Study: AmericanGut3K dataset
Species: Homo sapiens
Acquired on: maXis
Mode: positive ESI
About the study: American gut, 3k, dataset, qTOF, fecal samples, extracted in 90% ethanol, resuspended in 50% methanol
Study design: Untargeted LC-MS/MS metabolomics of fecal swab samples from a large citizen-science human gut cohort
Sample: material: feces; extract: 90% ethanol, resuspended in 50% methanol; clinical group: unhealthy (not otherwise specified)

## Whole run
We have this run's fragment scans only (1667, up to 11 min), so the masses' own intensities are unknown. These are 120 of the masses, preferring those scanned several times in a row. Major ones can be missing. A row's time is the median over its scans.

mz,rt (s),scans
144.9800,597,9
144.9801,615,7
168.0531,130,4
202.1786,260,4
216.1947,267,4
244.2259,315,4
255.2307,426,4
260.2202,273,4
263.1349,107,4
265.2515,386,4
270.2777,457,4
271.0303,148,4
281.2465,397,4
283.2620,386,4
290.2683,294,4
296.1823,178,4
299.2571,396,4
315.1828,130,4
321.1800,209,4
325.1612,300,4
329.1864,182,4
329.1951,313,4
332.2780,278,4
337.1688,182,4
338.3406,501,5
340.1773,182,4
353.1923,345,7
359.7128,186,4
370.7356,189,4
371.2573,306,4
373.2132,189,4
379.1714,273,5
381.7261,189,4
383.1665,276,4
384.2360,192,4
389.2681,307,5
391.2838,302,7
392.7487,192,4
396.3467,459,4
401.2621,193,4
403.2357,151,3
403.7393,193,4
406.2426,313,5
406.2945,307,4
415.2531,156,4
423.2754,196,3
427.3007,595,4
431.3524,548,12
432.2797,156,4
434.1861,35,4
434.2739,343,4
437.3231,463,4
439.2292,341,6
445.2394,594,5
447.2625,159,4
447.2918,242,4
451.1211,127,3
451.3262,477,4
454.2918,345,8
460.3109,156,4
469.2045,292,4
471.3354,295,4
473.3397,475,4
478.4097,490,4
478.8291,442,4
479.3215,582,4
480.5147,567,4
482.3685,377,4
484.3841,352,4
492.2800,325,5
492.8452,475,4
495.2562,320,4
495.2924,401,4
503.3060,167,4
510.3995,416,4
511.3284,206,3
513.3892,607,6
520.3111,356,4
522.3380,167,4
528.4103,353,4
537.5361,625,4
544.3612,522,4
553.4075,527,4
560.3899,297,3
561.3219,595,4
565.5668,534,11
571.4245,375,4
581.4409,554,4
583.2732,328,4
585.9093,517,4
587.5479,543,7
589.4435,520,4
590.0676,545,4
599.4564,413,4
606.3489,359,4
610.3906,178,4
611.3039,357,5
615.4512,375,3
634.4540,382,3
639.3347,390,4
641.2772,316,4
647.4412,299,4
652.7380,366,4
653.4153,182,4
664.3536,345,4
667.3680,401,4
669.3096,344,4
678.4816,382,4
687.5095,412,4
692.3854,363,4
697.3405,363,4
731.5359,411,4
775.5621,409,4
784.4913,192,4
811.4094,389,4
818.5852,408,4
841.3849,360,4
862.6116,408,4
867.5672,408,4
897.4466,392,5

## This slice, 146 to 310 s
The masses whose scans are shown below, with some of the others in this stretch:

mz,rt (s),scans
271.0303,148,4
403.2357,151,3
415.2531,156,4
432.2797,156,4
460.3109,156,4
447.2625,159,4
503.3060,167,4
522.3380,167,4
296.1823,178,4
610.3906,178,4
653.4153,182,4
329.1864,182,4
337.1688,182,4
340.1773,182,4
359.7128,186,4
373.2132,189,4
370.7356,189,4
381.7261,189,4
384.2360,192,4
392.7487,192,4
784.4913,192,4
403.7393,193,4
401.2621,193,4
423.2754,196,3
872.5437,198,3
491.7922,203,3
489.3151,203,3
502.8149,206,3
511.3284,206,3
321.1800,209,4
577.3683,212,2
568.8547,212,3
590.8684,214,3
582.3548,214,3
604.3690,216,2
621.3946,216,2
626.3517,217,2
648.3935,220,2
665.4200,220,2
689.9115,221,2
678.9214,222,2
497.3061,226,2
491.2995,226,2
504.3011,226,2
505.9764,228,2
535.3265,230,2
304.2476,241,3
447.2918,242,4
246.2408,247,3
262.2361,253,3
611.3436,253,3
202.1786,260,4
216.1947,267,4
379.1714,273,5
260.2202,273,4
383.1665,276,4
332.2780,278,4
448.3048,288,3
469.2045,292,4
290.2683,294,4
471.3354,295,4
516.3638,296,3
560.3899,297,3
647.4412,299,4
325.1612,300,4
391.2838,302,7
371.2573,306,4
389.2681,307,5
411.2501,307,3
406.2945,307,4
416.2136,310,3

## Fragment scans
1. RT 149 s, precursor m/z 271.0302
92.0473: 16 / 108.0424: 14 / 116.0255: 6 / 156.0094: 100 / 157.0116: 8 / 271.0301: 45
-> [M+H]+ of sulfamethizole (C9H10N4O2S2); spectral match. Cc1nnc(NS(=O)(=O)c2ccc(N)cc2)s1. Compound class: Benzenoids > Benzene and substituted derivatives.
Peak formulas, by exact mass: m/z 271.0301 precursor; m/z 156.0094 C4H4N4OS+•; m/z 108.0424 C4H4N4+•

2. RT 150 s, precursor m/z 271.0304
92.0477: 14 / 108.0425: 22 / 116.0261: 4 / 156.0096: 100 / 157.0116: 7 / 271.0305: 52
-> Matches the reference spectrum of sulfamethizole. Formula C9H10N4O2S2, ion [M+H]+, structure Cc1nnc(NS(=O)(=O)c2ccc(N)cc2)s1. (Benzenoids / Benzene and substituted derivatives).
Peak formulas, by exact mass: m/z 271.0305 precursor; m/z 156.0096 C4H4N4OS+•; m/z 108.0425 C4H4N4+•

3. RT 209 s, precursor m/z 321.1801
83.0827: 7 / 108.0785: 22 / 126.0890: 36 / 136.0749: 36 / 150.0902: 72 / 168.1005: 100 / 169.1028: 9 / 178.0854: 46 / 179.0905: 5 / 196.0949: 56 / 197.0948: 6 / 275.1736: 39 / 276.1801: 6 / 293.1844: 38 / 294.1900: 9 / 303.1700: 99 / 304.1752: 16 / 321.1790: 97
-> C17H25N2O4+; most likely C17H24N2O4 as [M+H]+. No structure assigned.
Peak formulas, by exact mass: m/z 321.1790 precursor; m/z 303.1700 C17H23N2O3+; m/z 293.1844 C16H25N2O3+; m/z 275.1736 C16H23N2O2+; m/z 197.0948 C14H13O+; m/z 178.0854 C10H12NO2+; m/z 168.1005 C9H14NO2+; m/z 150.0902 C9H12NO+; m/z 136.0749 C8H10NO+

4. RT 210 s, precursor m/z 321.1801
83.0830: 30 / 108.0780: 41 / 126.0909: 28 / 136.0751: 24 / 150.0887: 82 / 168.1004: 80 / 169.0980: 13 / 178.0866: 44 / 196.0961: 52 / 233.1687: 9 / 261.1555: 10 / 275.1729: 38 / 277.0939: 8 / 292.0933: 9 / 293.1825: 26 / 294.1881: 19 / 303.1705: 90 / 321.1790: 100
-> C17H25N2O4+; most likely C17H24N2O4 as [M+H]+. No structure assigned. A better scan would help confirm this.
Peak formulas, by exact mass: m/z 321.1790 precursor; m/z 303.1705 C17H23N2O3+; m/z 196.0961 C10H14NO3+; m/z 178.0866 C10H12NO2+; m/z 136.0751 C8H10NO+; m/z 126.0909 C7H12NO+

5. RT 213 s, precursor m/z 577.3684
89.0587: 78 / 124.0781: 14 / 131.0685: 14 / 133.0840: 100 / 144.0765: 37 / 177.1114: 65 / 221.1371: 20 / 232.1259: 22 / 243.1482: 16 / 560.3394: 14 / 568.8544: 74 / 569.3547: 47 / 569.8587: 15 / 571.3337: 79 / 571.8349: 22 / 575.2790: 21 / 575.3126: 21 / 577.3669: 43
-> Precursor loses NH3 to 560.3394. Low-mass fragments fit 89.0587 C4H9O2+.

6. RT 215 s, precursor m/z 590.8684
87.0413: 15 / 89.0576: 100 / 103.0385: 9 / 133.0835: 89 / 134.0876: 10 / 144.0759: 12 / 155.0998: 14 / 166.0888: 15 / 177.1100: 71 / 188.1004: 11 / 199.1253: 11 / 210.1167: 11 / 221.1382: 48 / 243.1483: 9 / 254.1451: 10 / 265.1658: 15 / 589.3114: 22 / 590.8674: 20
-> Low-mass fragments fit 144.0759 C5H10N3O2+, 103.0385 C4H7O3+.

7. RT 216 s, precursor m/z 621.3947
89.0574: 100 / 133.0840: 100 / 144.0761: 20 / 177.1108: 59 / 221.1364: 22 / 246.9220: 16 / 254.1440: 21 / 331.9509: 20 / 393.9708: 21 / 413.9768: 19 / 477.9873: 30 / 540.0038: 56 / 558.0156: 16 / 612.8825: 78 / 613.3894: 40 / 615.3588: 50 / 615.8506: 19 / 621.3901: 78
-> Tentative composition C30H57N2O11+. This ion alone may not settle the call. Much of the strong signal is not assigned to this ion.

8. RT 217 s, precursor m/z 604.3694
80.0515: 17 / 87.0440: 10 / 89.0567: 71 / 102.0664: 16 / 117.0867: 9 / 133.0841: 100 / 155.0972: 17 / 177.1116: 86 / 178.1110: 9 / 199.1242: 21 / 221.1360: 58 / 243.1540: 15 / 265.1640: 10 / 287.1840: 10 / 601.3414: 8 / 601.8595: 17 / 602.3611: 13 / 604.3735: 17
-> Tentative composition C30H54NO11+. A better scan would help confirm this. Much of the strong signal is not assigned to this ion.

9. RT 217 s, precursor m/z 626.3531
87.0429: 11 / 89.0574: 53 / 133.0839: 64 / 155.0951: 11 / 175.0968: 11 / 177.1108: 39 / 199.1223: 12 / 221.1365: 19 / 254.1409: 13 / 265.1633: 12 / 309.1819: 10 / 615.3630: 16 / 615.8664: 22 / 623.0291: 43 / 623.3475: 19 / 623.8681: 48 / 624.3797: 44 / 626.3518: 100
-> Tentative composition C30H53NNaO11+. This ion alone may not settle the call.

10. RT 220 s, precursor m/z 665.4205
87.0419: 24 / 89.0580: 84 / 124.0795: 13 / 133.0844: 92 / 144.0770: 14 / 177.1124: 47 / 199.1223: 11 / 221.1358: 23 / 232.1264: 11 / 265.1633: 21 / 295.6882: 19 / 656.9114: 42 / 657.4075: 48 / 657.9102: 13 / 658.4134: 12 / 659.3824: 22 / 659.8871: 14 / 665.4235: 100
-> Tentative composition C32H66KO11+. A better scan would help confirm this. Much of the strong signal is not assigned to this ion.

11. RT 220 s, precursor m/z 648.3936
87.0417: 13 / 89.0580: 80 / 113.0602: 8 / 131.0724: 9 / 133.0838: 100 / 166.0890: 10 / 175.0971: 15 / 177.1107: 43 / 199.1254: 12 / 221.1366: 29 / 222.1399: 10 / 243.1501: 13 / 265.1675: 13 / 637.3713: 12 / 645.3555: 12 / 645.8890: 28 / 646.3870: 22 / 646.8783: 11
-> Tentative composition C32H58NO12+. A better scan would help confirm this. Much of the strong signal is not assigned to this ion.

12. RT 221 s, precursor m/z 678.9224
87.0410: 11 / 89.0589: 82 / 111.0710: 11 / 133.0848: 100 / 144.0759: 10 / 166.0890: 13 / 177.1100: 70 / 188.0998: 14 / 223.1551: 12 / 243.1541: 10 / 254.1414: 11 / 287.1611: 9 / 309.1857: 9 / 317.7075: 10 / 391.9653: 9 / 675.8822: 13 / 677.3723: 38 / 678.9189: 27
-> Low-mass fragments fit 144.0759 C5H10N3O2+, 89.0589 C4H9O2+.

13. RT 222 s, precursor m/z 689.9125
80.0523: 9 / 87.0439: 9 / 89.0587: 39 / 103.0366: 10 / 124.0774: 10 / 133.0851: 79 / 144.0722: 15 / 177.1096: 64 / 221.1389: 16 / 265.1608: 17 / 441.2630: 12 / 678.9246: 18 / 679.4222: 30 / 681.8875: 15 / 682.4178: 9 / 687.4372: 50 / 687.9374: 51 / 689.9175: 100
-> Low-mass fragments fit 89.0587 C4H9O2+, 87.0439 C4H7O2+.

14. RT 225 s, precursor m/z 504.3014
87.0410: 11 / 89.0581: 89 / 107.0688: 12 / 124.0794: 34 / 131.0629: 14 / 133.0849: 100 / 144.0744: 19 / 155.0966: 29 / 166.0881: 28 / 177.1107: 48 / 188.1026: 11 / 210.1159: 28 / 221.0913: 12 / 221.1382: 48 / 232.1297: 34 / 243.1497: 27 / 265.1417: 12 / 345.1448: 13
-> Tentative composition C21H46NO12+. A better scan would help confirm this.

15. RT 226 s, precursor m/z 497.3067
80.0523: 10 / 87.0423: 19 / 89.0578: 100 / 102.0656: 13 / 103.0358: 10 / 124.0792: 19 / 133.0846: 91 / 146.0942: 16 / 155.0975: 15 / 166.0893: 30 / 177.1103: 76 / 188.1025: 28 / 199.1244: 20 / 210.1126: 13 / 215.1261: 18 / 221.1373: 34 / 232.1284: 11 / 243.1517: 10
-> Low-mass fragments fit 102.0656 C3H8N3O+.

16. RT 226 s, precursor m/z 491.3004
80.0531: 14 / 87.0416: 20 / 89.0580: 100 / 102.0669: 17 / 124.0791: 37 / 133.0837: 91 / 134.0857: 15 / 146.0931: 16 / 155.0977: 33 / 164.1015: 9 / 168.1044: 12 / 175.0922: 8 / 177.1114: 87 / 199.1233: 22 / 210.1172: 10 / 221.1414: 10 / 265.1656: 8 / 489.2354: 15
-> Tentative composition C28H43O7+. A better scan would help confirm this. Much of the strong signal is not assigned to this ion.

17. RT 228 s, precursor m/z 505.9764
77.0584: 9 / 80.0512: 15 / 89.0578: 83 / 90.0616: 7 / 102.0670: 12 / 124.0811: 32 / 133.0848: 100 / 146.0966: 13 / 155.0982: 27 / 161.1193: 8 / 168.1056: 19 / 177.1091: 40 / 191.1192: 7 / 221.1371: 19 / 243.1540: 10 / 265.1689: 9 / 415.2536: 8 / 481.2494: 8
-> Low-mass fragments fit 146.0966 C10H12N+.

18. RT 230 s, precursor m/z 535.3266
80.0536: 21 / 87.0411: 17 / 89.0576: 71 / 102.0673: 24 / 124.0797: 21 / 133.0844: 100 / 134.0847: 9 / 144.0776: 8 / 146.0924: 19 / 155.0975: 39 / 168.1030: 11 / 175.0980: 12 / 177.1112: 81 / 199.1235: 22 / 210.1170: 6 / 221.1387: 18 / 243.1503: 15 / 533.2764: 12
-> Tentative composition C30H47O8+. A better scan would help confirm this. Much of the strong signal is not assigned to this ion.

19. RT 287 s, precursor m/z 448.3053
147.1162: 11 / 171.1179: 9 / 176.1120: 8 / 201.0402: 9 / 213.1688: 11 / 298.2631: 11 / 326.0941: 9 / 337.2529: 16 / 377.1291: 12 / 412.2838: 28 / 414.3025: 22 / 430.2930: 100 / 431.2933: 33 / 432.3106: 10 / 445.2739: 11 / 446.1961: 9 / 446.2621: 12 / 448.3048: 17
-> Ion formula C26H42NO5+; adduct and structure open.
Chance of each structure for C26H41NO5 [M+H]+: 7-oxo-glycolithocholate, CC(CCC(=O)NCC(=O)O)C1CCC2C3C(=O)CC4CC(O)CCC4(C)C3CCC12C, p=0.14; CC(CCC(=O)NCC(=O)O)C1CCC2C3CCC4CC(O)CCC4(C)C3CC(=O)C12C (in silico), p=0.03; other, p=0.83
Peak formulas, by exact mass: m/z 448.3048 precursor; m/z 430.2930 C26H40NO4+; m/z 412.2838 C26H38NO3+; m/z 337.2529 C24H33O+; m/z 298.2631 C22H34+•; m/z 147.1162 C11H15+

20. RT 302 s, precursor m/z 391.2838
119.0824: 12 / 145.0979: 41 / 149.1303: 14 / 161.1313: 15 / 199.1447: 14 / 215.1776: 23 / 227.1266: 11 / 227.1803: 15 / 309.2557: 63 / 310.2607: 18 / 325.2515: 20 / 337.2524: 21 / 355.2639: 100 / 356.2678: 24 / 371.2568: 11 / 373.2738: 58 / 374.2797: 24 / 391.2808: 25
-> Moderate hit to 12-Ketolithocholic acid, C12CC(=O)C3(C)C(C(C)CCC(=O)O)CCC3C1CCC1CC(O)CCC12C; C24H38O4 as [M+H]+. The formula is firmer than the structure. Compound class: Steroids and steroid derivatives.
Peak formulas, by exact mass: m/z 391.2808 precursor; m/z 373.2738 C24H37O3+; m/z 355.2639 C24H35O2+; m/z 337.2524 C24H33O+; m/z 309.2557 C23H33+; m/z 227.1803 C17H23+; m/z 215.1776 C16H23+; m/z 161.1313 C12H17+

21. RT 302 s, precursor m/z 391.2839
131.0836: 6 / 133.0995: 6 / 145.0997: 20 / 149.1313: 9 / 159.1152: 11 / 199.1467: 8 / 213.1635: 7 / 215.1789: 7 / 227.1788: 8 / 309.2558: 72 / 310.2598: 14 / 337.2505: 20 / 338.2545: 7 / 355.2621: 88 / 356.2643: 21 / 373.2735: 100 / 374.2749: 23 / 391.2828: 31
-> Formula C24H38O4, ion [M+H]+. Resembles 12-Ketolithocholic acid (CC(CCC(=O)O)C1CCC2C3CCC4CC(O)CCC4(C)C3CC(=O)C12C) but not peak for peak; possibly an isomer. (Lipids and lipid-like molecules > Steroids and steroid derivatives).
Peak formulas, by exact mass: m/z 391.2828 precursor; m/z 373.2735 C24H37O3+; m/z 355.2621 C24H35O2+; m/z 337.2505 C24H33O+; m/z 309.2558 C23H33+; m/z 227.1788 C17H23+; m/z 215.1789 C16H23+; m/z 213.1635 C16H21+; m/z 199.1467 C15H19+; m/z 149.1313 C11H17+

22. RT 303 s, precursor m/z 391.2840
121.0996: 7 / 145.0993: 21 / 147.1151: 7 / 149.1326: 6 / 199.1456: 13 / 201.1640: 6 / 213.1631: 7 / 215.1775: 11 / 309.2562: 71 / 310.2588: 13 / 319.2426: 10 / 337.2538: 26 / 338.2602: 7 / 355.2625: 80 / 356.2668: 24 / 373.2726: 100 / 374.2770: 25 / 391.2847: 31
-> Tentative: 12-Ketolithocholic acid (C24H38O4, [M+H]+), C1CC2C3CCC4CC(O)CCC4(C)C3CC(=O)C2(C)C1C(C)CCC(=O)O, or a close isomer. Class: Lipids and lipid-like molecules > Steroids and steroid derivatives.
Peak formulas, by exact mass: m/z 391.2847 precursor; m/z 373.2726 C24H37O3+; m/z 355.2625 C24H35O2+; m/z 337.2538 C24H33O+; m/z 319.2426 C24H31+; m/z 309.2562 C23H33+; m/z 213.1631 C16H21+; m/z 201.1640 C15H21+; m/z 149.1326 C11H17+

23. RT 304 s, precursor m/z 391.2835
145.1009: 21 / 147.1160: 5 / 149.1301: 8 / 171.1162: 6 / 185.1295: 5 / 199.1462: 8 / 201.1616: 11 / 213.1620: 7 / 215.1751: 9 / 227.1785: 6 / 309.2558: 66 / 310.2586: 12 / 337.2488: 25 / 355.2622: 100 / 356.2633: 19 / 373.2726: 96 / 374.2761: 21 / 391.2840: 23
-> Tentative: 12-Ketolithocholic acid (C24H38O4, [M+H]+), CC(CCC(=O)O)C1CCC2C3CCC4CC(O)CCC4(C)C3CC(=O)C12C, or a close isomer. (Lipids and lipid-like molecules / Steroids and steroid derivatives).
Peak formulas, by exact mass: m/z 391.2840 precursor; m/z 373.2726 C24H37O3+; m/z 355.2622 C24H35O2+; m/z 309.2558 C23H33+; m/z 227.1785 C17H23+; m/z 213.1620 C16H21+; m/z 145.1009 C11H13+

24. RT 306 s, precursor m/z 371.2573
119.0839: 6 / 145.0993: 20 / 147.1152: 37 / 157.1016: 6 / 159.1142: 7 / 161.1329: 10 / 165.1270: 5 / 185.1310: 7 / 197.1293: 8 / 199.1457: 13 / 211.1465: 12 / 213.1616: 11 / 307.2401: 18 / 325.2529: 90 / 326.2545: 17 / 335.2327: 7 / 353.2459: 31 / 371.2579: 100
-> Ion formula C24H35O3+; adduct and structure open. Class: Steroids and steroid derivatives. Possibly formed in the source.
Peak formulas, by exact mass: m/z 371.2579 precursor; m/z 353.2459 C24H33O2+; m/z 325.2529 C23H33O+; m/z 307.2401 C23H31+; m/z 211.1465 C16H19+; m/z 185.1310 C14H17+; m/z 165.1270 C11H17O+; m/z 161.1329 C12H17+; m/z 157.1016 C12H13+

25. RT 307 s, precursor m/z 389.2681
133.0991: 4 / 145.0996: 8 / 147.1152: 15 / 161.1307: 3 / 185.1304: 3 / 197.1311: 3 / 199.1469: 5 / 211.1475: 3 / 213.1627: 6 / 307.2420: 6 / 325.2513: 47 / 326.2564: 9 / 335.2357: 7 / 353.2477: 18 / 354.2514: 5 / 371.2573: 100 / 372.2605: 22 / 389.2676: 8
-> Ion formula C24H37O4+; adduct and structure open. Class: Steroids and steroid derivatives.
Peak formulas, by exact mass: m/z 389.2676 precursor; m/z 371.2573 C24H35O3+; m/z 353.2477 C24H33O2+; m/z 335.2357 C24H31O+; m/z 325.2513 C23H33O+; m/z 307.2420 C23H31+; m/z 213.1627 C16H21+; m/z 199.1469 C15H19+

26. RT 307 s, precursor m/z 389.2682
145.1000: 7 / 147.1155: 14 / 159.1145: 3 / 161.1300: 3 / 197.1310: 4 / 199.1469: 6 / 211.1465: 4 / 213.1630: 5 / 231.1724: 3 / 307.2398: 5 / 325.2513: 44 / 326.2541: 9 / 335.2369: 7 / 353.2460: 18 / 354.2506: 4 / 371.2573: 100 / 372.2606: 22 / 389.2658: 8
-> Ion formula C24H37O4+; adduct and structure open. Class: Steroids and steroid derivatives.
Peak formulas, by exact mass: m/z 389.2658 precursor; m/z 371.2573 C24H35O3+; m/z 353.2460 C24H33O2+; m/z 335.2369 C24H31O+; m/z 325.2513 C23H33O+; m/z 307.2398 C23H31+; m/z 213.1630 C16H21+; m/z 199.1469 C15H19+; m/z 197.1310 C15H17+; m/z 147.1155 C11H15+; m/z 145.1000 C11H13+

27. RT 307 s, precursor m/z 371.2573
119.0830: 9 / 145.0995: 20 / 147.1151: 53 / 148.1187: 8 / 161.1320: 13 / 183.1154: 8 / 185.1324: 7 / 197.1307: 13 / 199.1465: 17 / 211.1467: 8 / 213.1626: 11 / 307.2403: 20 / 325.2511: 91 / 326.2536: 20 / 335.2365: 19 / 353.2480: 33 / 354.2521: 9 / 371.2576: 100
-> Ion formula C24H35O3+; adduct and structure open. Class: Steroids and steroid derivatives. Possibly formed in the source.
Peak formulas, by exact mass: m/z 371.2576 precursor; m/z 353.2480 C24H33O2+; m/z 335.2365 C24H31O+; m/z 325.2511 C23H33O+; m/z 307.2403 C23H31+; m/z 213.1626 C16H21+; m/z 211.1467 C16H19+; m/z 199.1465 C15H19+; m/z 185.1324 C14H17+; m/z 183.1154 C14H15+; m/z 161.1320 C12H17+

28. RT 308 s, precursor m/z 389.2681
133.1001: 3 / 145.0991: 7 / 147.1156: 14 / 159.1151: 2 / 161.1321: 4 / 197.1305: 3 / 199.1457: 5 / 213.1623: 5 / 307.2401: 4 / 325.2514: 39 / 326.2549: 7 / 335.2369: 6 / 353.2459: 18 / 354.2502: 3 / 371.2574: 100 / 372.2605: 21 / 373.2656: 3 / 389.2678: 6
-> Ion formula C24H37O4+; adduct and structure open. Class: Steroids and steroid derivatives.
Peak formulas, by exact mass: m/z 389.2678 precursor; m/z 371.2574 C24H35O3+; m/z 353.2459 C24H33O2+; m/z 335.2369 C24H31O+; m/z 325.2514 C23H33O+; m/z 307.2401 C23H31+; m/z 213.1623 C16H21+; m/z 147.1156 C11H15+

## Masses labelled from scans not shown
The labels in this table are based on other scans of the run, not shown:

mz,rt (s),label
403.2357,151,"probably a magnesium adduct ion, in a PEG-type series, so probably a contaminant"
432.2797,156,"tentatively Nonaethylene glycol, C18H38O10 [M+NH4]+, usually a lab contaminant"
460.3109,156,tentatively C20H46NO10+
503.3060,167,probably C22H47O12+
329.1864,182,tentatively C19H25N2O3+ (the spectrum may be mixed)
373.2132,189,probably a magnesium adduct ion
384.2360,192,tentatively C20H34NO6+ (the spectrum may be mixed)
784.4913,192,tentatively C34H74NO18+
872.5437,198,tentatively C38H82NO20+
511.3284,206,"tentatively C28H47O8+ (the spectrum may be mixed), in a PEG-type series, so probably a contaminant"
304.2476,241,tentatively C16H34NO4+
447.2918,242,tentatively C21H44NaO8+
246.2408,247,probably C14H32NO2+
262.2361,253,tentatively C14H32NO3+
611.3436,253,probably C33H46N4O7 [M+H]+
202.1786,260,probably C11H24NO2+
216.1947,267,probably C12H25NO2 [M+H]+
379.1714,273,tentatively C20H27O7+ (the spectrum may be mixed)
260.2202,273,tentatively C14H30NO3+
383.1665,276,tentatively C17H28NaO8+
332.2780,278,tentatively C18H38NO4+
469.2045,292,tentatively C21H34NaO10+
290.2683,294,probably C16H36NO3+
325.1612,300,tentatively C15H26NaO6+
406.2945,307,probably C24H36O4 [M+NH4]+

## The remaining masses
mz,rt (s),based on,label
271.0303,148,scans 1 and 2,"putatively sulfamethizole, C9H10N4O2S2 [M+H]+, often an added standard"
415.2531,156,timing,"probably [M+H]+ of the molecule that gives 432.2797 (tentatively Nonaethylene glycol), usually a lab contaminant"
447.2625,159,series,"likely an ethoxylated polymer, one of a series 44.026 Da apart in neutral mass"
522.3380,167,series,"likely an ethoxylated polymer, one of a series 44.026 Da apart in neutral mass"
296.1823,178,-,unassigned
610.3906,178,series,"likely an ethoxylated polymer, one of a series 44.026 Da apart in neutral mass"
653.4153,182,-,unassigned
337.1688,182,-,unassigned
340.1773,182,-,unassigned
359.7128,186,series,"likely an ethoxylated polymer, one of a series 44.026 Da apart in neutral mass"
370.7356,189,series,"likely an ethoxylated polymer, one of a series 44.026 Da apart in neutral mass"
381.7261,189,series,"likely an ethoxylated polymer, one of a series 44.026 Da apart in neutral mass"
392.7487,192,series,"likely an ethoxylated polymer, one of a series 44.026 Da apart in neutral mass"
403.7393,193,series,"likely an ethoxylated polymer, one of a series 44.026 Da apart in neutral mass"
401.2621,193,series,"likely an ethoxylated polymer, one of a series 44.026 Da apart in neutral mass"
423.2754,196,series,"likely an ethoxylated polymer, one of a series 44.026 Da apart in neutral mass"
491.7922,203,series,"likely an ethoxylated polymer, one of a series 44.026 Da apart in neutral mass"
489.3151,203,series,"likely an ethoxylated polymer, one of a series 44.026 Da apart in neutral mass"
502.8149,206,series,"likely an ethoxylated polymer, one of a series 44.026 Da apart in neutral mass"
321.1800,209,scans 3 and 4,probably C17H24N2O4 [M+H]+
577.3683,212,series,"likely an ethoxylated polymer, one of a series 44.026 Da apart in neutral mass"
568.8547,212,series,"likely an ethoxylated polymer, one of a series 44.026 Da apart in neutral mass"
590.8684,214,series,"likely an ethoxylated polymer, one of a series 44.026 Da apart in neutral mass"
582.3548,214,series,"likely an ethoxylated polymer, one of a series 44.026 Da apart in neutral mass"
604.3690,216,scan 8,"tentatively C30H54NO11+ (the spectrum may be mixed), in a PEG-type series, so probably a contaminant"
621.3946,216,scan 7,tentatively C30H57N2O11+ (the spectrum may be mixed)
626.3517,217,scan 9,tentatively C30H53NNaO11+
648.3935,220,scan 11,"tentatively C32H58NO12+ (the spectrum may be mixed), in a PEG-type series, so probably a contaminant"
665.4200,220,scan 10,"tentatively C32H66KO11+ (the spectrum may be mixed), in a PEG-type series, so probably a contaminant"
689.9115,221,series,"likely an ethoxylated polymer, one of a series 44.026 Da apart in neutral mass"
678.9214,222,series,"likely an ethoxylated polymer, one of a series 44.026 Da apart in neutral mass"
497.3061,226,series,"likely an ethoxylated polymer, one of a series 44.026 Da apart in neutral mass"
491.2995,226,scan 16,"tentatively C28H43O7+ (the spectrum may be mixed), in a PEG-type series, so probably a contaminant"
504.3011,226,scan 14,"tentatively C21H46NO12+, in a PEG-type series, so probably a contaminant"
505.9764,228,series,"likely an ethoxylated polymer, one of a series 44.026 Da apart in neutral mass"
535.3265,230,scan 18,"tentatively C30H47O8+ (the spectrum may be mixed), in a PEG-type series, so probably a contaminant"
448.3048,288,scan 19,C26H42NO5+
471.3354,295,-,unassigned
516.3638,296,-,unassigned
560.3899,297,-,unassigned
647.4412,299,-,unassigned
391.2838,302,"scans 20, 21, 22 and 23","tentatively 12-Ketolithocholic acid or an isomer, C24H38O4 [M+H]+"
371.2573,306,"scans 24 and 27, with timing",probably [M+H-H2O]+ of the molecule that gives 406.2945 (C24H36O4)
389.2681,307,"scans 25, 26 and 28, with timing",probably [M+H]+ of the molecule that gives 406.2945 (C24H36O4)
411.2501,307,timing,probably [M+Na]+ of the molecule that gives 406.2945 (C24H36O4)
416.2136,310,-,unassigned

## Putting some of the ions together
- At 156 s, 2 masses probably come from one molecule, tentatively Nonaethylene glycol (C18H38O10), usually a lab contaminant: 432.2797 [M+NH4]+ and 415.2531 [M+H]+.
- At 307 s, 4 masses probably come from one molecule, C24H36O4: 406.2945 [M+NH4]+, 389.2681 [M+H]+, 411.2501 [M+Na]+ and 371.2573 [M+H-H2O]+.